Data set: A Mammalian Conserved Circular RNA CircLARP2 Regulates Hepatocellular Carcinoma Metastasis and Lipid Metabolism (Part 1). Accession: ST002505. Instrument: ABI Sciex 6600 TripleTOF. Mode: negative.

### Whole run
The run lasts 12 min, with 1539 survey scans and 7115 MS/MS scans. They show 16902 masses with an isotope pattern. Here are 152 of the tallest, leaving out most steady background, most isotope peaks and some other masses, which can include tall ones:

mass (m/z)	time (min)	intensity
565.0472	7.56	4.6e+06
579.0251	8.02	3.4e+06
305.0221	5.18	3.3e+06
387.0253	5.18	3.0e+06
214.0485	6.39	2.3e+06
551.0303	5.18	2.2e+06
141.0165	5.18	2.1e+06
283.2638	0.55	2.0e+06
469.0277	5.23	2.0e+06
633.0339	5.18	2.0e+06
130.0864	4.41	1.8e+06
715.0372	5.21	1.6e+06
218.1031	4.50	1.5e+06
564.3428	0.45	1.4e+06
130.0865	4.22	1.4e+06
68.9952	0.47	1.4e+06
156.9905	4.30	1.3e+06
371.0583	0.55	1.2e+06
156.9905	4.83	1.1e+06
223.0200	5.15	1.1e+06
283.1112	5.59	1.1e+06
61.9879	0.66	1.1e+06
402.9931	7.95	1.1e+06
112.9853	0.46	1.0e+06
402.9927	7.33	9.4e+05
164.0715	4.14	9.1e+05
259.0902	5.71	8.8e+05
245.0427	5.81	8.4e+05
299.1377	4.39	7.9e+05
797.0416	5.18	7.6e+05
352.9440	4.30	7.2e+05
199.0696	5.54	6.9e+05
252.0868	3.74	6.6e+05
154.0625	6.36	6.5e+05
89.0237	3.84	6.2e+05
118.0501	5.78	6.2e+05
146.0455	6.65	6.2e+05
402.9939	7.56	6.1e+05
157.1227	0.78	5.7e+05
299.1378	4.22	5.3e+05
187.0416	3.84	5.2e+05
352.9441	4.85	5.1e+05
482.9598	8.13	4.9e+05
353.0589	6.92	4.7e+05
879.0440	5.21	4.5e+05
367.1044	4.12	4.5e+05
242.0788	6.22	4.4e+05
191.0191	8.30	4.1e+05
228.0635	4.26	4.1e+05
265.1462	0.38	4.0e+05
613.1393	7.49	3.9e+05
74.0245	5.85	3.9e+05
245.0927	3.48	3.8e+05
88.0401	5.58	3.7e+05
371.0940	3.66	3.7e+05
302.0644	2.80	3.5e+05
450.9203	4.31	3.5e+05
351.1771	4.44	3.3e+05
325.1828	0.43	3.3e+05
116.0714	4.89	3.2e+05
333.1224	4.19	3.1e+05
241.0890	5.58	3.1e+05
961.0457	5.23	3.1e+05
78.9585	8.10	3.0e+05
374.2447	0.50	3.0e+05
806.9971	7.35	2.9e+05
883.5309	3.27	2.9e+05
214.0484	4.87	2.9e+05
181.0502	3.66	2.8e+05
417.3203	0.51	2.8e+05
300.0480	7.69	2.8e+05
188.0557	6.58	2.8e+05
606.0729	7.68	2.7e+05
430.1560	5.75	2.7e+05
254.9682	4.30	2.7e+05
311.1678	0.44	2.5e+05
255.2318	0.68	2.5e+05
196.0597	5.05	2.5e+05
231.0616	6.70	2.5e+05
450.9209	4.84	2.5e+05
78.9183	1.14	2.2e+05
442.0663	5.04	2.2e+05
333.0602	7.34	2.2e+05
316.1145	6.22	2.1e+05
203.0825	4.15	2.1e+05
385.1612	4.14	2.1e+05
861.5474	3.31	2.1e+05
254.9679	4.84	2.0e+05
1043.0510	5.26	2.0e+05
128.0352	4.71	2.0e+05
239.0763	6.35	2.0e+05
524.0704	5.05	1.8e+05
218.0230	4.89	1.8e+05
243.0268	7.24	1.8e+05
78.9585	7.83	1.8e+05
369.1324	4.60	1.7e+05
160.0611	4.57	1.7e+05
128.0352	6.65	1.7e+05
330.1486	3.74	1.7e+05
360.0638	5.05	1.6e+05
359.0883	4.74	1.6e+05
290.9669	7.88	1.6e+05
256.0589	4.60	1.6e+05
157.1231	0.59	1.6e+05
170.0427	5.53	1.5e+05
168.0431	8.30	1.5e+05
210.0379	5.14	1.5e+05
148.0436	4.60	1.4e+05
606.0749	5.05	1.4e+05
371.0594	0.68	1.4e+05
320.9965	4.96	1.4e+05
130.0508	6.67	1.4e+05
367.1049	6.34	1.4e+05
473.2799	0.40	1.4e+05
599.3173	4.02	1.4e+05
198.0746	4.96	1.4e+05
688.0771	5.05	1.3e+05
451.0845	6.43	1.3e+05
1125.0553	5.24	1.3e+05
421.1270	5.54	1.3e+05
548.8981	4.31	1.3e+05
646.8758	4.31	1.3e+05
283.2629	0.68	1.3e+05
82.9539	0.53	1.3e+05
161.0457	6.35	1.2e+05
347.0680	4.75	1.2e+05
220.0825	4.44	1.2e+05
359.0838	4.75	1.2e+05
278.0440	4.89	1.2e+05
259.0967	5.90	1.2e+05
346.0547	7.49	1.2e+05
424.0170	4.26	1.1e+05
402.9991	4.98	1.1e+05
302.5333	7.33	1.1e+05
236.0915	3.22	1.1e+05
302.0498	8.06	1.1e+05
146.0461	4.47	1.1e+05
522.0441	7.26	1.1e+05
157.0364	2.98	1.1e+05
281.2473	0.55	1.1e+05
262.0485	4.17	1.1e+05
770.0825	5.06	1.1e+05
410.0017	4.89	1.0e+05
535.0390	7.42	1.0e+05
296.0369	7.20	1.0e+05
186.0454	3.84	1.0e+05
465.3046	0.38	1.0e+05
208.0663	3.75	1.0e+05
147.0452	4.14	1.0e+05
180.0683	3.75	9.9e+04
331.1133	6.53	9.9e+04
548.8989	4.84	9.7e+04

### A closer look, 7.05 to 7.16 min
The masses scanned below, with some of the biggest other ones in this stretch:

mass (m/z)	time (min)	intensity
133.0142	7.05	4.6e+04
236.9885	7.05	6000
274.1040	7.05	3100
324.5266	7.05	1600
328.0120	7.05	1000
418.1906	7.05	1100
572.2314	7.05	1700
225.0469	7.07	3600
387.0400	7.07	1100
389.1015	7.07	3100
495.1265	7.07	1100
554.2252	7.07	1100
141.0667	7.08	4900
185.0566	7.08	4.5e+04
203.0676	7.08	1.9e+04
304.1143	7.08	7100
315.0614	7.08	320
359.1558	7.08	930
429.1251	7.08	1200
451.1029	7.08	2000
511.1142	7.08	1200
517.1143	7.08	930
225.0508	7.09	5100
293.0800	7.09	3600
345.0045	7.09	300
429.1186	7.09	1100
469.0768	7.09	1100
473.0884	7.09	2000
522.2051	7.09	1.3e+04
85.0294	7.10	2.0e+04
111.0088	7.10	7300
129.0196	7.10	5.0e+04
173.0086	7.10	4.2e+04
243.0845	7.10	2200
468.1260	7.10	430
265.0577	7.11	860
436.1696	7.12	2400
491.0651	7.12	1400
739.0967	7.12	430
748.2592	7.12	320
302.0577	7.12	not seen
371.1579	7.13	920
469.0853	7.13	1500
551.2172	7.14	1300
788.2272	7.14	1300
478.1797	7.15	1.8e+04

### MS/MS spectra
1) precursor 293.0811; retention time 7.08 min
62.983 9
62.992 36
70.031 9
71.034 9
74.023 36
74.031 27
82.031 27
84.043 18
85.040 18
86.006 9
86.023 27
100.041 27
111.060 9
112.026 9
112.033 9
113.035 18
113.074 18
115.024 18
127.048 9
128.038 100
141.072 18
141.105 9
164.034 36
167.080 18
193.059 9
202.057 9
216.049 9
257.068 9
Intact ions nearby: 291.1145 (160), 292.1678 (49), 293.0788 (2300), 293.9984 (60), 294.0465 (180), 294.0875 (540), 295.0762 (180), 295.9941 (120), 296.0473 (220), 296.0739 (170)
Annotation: Best ion formula, uncertain: C10H17N2O6S-. (p = 0.58).
Annotated peaks:
  113.035 C4H5N2O2- (loss of C6H12O4S)
  112.026 CH6NO5- (loss of C9H11NOS)
  100.041 C4H6NO2- (loss of C6H11NO4S)
  86.006 C3H4NS-
  85.040 C3H5N2O-
  70.031 C3H4NO-
  62.992 CH3OS-

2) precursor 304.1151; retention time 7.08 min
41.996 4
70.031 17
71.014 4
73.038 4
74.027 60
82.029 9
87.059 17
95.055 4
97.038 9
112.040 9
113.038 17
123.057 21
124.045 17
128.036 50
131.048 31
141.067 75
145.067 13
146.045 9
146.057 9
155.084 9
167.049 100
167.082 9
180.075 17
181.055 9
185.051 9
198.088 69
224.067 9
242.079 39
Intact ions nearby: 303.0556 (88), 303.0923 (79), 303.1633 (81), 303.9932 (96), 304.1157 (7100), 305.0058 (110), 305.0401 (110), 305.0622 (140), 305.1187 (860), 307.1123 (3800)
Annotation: Ion C11H18N3O7-, likely [M-H]- of C11H19N3O7; structure open. (p = 0.74).
Annotated peaks:
  242.079 C9H12N3O5- (loss of C2H6O2)
  224.067 C9H10N3O4-
  198.088 C8H12N3O3- (loss of C3H6O4)
  167.082 C8H11N2O2- (loss of C3H7NO5)
  155.084 C7H11N2O2- (loss of C4H7NO5)
  146.057 C4H8N3O3- (loss of C7H10O4)
  146.045 C5H8NO4- (loss of C6H10N2O3)
  145.067 C10H9O-
  141.067 C6H9N2O2- (loss of C5H9NO5)
  131.048 C4H7N2O3- (loss of C7H11NO4)
  128.036 C5H6NO3- (loss of C6H12N2O4)
  123.057 C6H7N2O- (loss of C5H11NO6)
  112.040 C5H6NO2- (loss of C6H12N2O5)
  82.029 C4H4NO-
  71.014 C3H3O2-
  70.031 C3H4NO-

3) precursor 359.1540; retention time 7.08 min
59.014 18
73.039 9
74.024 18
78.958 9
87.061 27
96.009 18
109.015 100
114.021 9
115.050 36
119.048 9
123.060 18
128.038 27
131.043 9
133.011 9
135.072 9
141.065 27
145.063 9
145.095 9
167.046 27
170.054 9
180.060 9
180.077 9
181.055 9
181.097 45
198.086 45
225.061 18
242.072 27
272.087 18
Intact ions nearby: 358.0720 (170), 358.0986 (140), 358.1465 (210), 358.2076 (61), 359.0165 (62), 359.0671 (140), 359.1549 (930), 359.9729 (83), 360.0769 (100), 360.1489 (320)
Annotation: Best ion formula, uncertain: C14H23N4O7-. Another ion of the same compound would help confirm this. (p = 0.54).
Annotated peaks:
  272.087 C10H14N3O6- (loss of C4H9NO)
  181.097 C9H13N2O2- (loss of C5H10N2O5)
  180.077 C8H10N3O2- (loss of C6H13NO5)
  167.046 C7H7N2O3- (loss of C7H16N2O4)
  115.050 C4H7N2O2-
  96.009 C4H2NO2-
  74.024 C2H4NO2-
  59.014 C2H3O2-

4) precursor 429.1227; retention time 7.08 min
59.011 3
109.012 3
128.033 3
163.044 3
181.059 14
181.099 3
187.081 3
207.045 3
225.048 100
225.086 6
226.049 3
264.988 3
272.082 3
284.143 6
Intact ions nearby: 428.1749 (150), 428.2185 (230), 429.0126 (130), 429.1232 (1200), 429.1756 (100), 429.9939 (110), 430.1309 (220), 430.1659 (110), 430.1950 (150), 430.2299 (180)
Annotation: Best ion formula, uncertain: C15H25O14-. Another ion of the same compound would help confirm this.

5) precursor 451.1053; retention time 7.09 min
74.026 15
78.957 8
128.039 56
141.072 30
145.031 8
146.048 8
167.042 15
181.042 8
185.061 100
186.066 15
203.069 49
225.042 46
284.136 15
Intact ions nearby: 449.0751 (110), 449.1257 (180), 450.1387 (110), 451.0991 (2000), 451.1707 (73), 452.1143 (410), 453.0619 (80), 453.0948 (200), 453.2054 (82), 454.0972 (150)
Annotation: Best ion formula, uncertain: C15H24NaO14-. Another ion of the same compound would help confirm this. (p = 0.62).
Annotated peaks:
  225.042 C10H9O6-
  203.069 C10H12NaO3-
  185.061 C12H9O2-
  141.072 C11H9-

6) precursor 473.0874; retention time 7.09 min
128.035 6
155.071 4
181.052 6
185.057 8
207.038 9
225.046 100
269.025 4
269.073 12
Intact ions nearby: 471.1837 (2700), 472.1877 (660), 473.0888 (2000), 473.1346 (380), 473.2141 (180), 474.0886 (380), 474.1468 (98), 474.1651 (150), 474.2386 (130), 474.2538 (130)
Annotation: Candidate ion formulas, none certain: C18H21N2O11S-, score 0.25.

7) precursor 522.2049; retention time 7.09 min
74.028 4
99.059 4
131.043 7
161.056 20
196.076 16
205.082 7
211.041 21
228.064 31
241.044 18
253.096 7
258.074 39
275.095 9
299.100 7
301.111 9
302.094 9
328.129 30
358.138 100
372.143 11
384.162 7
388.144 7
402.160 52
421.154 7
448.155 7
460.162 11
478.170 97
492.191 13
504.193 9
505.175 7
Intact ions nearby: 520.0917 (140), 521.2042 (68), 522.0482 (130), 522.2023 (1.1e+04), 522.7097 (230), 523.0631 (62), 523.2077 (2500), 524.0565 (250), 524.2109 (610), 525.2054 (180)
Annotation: No annotation.

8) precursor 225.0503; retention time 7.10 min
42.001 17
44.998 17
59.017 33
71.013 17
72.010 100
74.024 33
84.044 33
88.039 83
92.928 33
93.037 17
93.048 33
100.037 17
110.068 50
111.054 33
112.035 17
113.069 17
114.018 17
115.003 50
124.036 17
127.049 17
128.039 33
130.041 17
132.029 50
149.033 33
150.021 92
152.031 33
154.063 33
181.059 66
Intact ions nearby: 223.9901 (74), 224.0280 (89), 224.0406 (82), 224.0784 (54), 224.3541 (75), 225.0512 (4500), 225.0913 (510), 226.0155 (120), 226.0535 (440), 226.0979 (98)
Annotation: Best ion formula, uncertain: C7H10N2NaO5-. Another ion of the same compound would help confirm this.

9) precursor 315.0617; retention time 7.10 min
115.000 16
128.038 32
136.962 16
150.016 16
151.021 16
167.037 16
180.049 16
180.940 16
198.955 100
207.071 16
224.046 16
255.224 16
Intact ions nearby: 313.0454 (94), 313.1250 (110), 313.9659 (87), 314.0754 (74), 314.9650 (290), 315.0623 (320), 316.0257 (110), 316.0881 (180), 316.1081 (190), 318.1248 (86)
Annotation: Best ion formula, uncertain: C10H16N2NaO6S-. Another ion of the same compound would help confirm this. (p = 0.73) The spectrum may be mixed.
Annotated peaks:
  207.071 C8H15O4S- (loss of C2HN2NaO2)
  180.049 C9H10NOS-
  150.016 C5H5NNaO3- (loss of C5H11NO3S)
  115.000 C2H4NaO4-

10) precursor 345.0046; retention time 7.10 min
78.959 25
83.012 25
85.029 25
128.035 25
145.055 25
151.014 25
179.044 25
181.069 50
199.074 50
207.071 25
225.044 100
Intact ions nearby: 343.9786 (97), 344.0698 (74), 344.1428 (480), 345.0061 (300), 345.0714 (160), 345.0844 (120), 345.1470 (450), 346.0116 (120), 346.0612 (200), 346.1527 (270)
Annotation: Reads as inorganic or metal-containing ion. A better scan would help confirm this. (p = 0.78) The spectrum may be mixed.

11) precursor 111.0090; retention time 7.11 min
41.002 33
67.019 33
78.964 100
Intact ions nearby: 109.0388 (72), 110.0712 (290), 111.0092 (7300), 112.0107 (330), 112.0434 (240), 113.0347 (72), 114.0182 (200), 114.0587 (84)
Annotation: Composition C5H3O3-; not identified further. May be an in-source fragment. Much of the strong signal is not assigned to this ion.

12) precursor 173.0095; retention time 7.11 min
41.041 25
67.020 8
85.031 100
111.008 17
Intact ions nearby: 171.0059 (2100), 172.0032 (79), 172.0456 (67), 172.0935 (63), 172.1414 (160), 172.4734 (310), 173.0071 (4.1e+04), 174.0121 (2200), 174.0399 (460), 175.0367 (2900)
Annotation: [M-H]- of C6H6O6, probably Aconitic acid, O=C(O)C=C(CC(=O)O)C(=O)O. Much of the strong signal is not assigned to this ion.

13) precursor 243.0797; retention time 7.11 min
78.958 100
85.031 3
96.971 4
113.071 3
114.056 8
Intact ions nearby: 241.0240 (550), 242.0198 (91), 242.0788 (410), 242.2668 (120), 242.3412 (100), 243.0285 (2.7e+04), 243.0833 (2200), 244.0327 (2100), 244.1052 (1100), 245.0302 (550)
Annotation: Candidate ion formulas, none certain: C11H16O4P-, score 0.59; C12H16ClO3-, score 0.17. The first would be C11H17O4P as [M-H]-. Under C11H16O4P-: assigned ions: 96.971 H2O4P-, 78.958 O3P-.

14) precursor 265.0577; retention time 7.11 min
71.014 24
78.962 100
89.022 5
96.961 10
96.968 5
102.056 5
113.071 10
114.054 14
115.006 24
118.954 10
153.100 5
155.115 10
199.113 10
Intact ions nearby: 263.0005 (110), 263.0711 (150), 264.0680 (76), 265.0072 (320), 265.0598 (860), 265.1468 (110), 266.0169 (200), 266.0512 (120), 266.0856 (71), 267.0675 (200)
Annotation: Composition C9H13O9-; not identified further. A better scan would help confirm this. Much of the strong signal is not assigned to this ion.

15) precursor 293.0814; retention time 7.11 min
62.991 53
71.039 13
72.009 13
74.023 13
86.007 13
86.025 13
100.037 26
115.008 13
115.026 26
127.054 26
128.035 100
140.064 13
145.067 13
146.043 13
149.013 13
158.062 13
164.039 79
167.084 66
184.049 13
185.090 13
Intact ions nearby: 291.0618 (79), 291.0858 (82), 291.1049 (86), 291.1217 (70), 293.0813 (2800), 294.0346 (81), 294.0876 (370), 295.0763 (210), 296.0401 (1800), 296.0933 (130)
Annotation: Best ion formula, uncertain: C10H17N2O6S-. A better scan would help confirm this. (p = 0.77).
Annotated peaks:
  167.084 C8H11N2O2- (loss of C2H6O4S)
  164.039 C5H10NO3S- (loss of C5H7NO3)
  158.062 C10H8NO-
  145.067 C10H9O-
  128.035 C5H6NO3- (loss of C5H11NO3S)
  86.025 C3H4NO2-
  86.007 C3H4NS-
  72.009 C2H2NO2-
  62.991 CH3OS-

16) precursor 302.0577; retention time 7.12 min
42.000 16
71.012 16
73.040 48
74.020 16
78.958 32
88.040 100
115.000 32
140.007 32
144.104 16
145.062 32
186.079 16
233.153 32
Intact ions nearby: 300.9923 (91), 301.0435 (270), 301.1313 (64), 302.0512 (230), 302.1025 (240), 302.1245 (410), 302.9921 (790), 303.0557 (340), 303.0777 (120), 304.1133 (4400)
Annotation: By mass alone: 88.040 C3H6NO2-, 73.040 C2H5N2O-.

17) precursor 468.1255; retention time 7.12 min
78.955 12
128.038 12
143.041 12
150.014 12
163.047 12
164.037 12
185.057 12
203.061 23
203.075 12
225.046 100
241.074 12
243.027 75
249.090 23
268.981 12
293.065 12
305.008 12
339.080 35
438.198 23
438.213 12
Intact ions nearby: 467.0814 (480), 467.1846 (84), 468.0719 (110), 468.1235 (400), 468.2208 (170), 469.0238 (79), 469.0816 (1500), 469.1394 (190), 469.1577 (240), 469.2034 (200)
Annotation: Candidate ion formulas, none certain: C20H26N3O6S2-, score 0.12. The spectrum may be mixed.

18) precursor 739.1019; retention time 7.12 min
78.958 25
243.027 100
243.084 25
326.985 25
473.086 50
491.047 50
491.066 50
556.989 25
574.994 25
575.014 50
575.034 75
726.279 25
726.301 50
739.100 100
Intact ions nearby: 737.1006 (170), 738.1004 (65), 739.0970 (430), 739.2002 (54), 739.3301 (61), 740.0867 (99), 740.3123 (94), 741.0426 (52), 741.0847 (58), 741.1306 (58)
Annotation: Candidate ion formulas, none certain: C23H32O25P-, score 0.08.

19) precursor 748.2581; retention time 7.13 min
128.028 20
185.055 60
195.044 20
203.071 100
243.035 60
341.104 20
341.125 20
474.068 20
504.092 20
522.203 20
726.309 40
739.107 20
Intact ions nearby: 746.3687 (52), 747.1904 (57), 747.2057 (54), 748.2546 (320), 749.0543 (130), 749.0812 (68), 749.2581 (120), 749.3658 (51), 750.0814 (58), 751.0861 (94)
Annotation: Candidate ion formulas, none certain: C32H47NO17P-, score 0.42.

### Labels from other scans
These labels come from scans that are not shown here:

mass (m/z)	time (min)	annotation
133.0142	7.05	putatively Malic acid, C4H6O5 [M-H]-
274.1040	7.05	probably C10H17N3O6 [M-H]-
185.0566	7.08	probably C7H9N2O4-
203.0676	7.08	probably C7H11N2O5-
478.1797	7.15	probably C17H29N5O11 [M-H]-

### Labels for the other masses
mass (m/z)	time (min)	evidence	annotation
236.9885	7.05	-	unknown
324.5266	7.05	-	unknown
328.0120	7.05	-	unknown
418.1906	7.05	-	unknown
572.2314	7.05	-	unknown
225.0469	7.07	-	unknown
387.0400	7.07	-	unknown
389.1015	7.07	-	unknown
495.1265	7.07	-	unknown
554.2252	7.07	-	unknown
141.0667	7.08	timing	probably an in-source fragment of the molecule that gives 304.1143 (C11H19N3O7)
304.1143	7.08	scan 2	probably C11H19N3O7 [M-H]-
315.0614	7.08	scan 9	tentatively C10H16N2NaO6S- (the spectrum may be mixed)
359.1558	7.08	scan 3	tentatively C14H23N4O7-
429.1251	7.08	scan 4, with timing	tentatively C15H25O14-, though it may just be [2M+Na-2H]- of the molecule that gives 203.0676 (C7H12N2O5)
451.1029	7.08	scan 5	tentatively C15H24NaO14-
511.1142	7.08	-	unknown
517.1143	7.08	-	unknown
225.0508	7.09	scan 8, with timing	probably [M+Na-2H]- of the molecule that gives 203.0676 (C7H12N2O5)
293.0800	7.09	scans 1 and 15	tentatively C10H17N2O6S-
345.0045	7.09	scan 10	probably an inorganic or metal-containing ion
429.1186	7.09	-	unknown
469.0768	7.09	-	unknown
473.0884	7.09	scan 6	unknown
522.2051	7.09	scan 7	unknown
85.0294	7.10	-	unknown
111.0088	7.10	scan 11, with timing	C5H3O3-, probably an in-source fragment of the molecule that gives 173.0086 (likely Aconitic acid)
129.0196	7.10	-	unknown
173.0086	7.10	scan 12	likely Aconitic acid, C6H6O6 [M-H]- (the spectrum may be mixed)
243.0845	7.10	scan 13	unknown
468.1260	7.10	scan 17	unknown
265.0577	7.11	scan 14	probably C9H13O9- (the spectrum may be mixed)
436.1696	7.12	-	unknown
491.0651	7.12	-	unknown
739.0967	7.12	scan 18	unknown
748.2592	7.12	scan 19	unknown
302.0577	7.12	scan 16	unknown
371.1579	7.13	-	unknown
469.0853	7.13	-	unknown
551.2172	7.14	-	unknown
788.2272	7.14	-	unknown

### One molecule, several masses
- At 7.08 min, 2 masses probably come from one molecule, C11H19N3O7: 304.1143 [M-H]- and 141.0667 fragment.
- At 7.08 min, 2 masses probably come from one molecule, C7H12N2O5: 203.0676 [M-H]- and 225.0508 [M+Na-2H]-.
- At 7.10 min, 2 masses probably come from one molecule, likely Aconitic acid (C6H6O6): 173.0086 [M-H]- and 111.0088 fragment.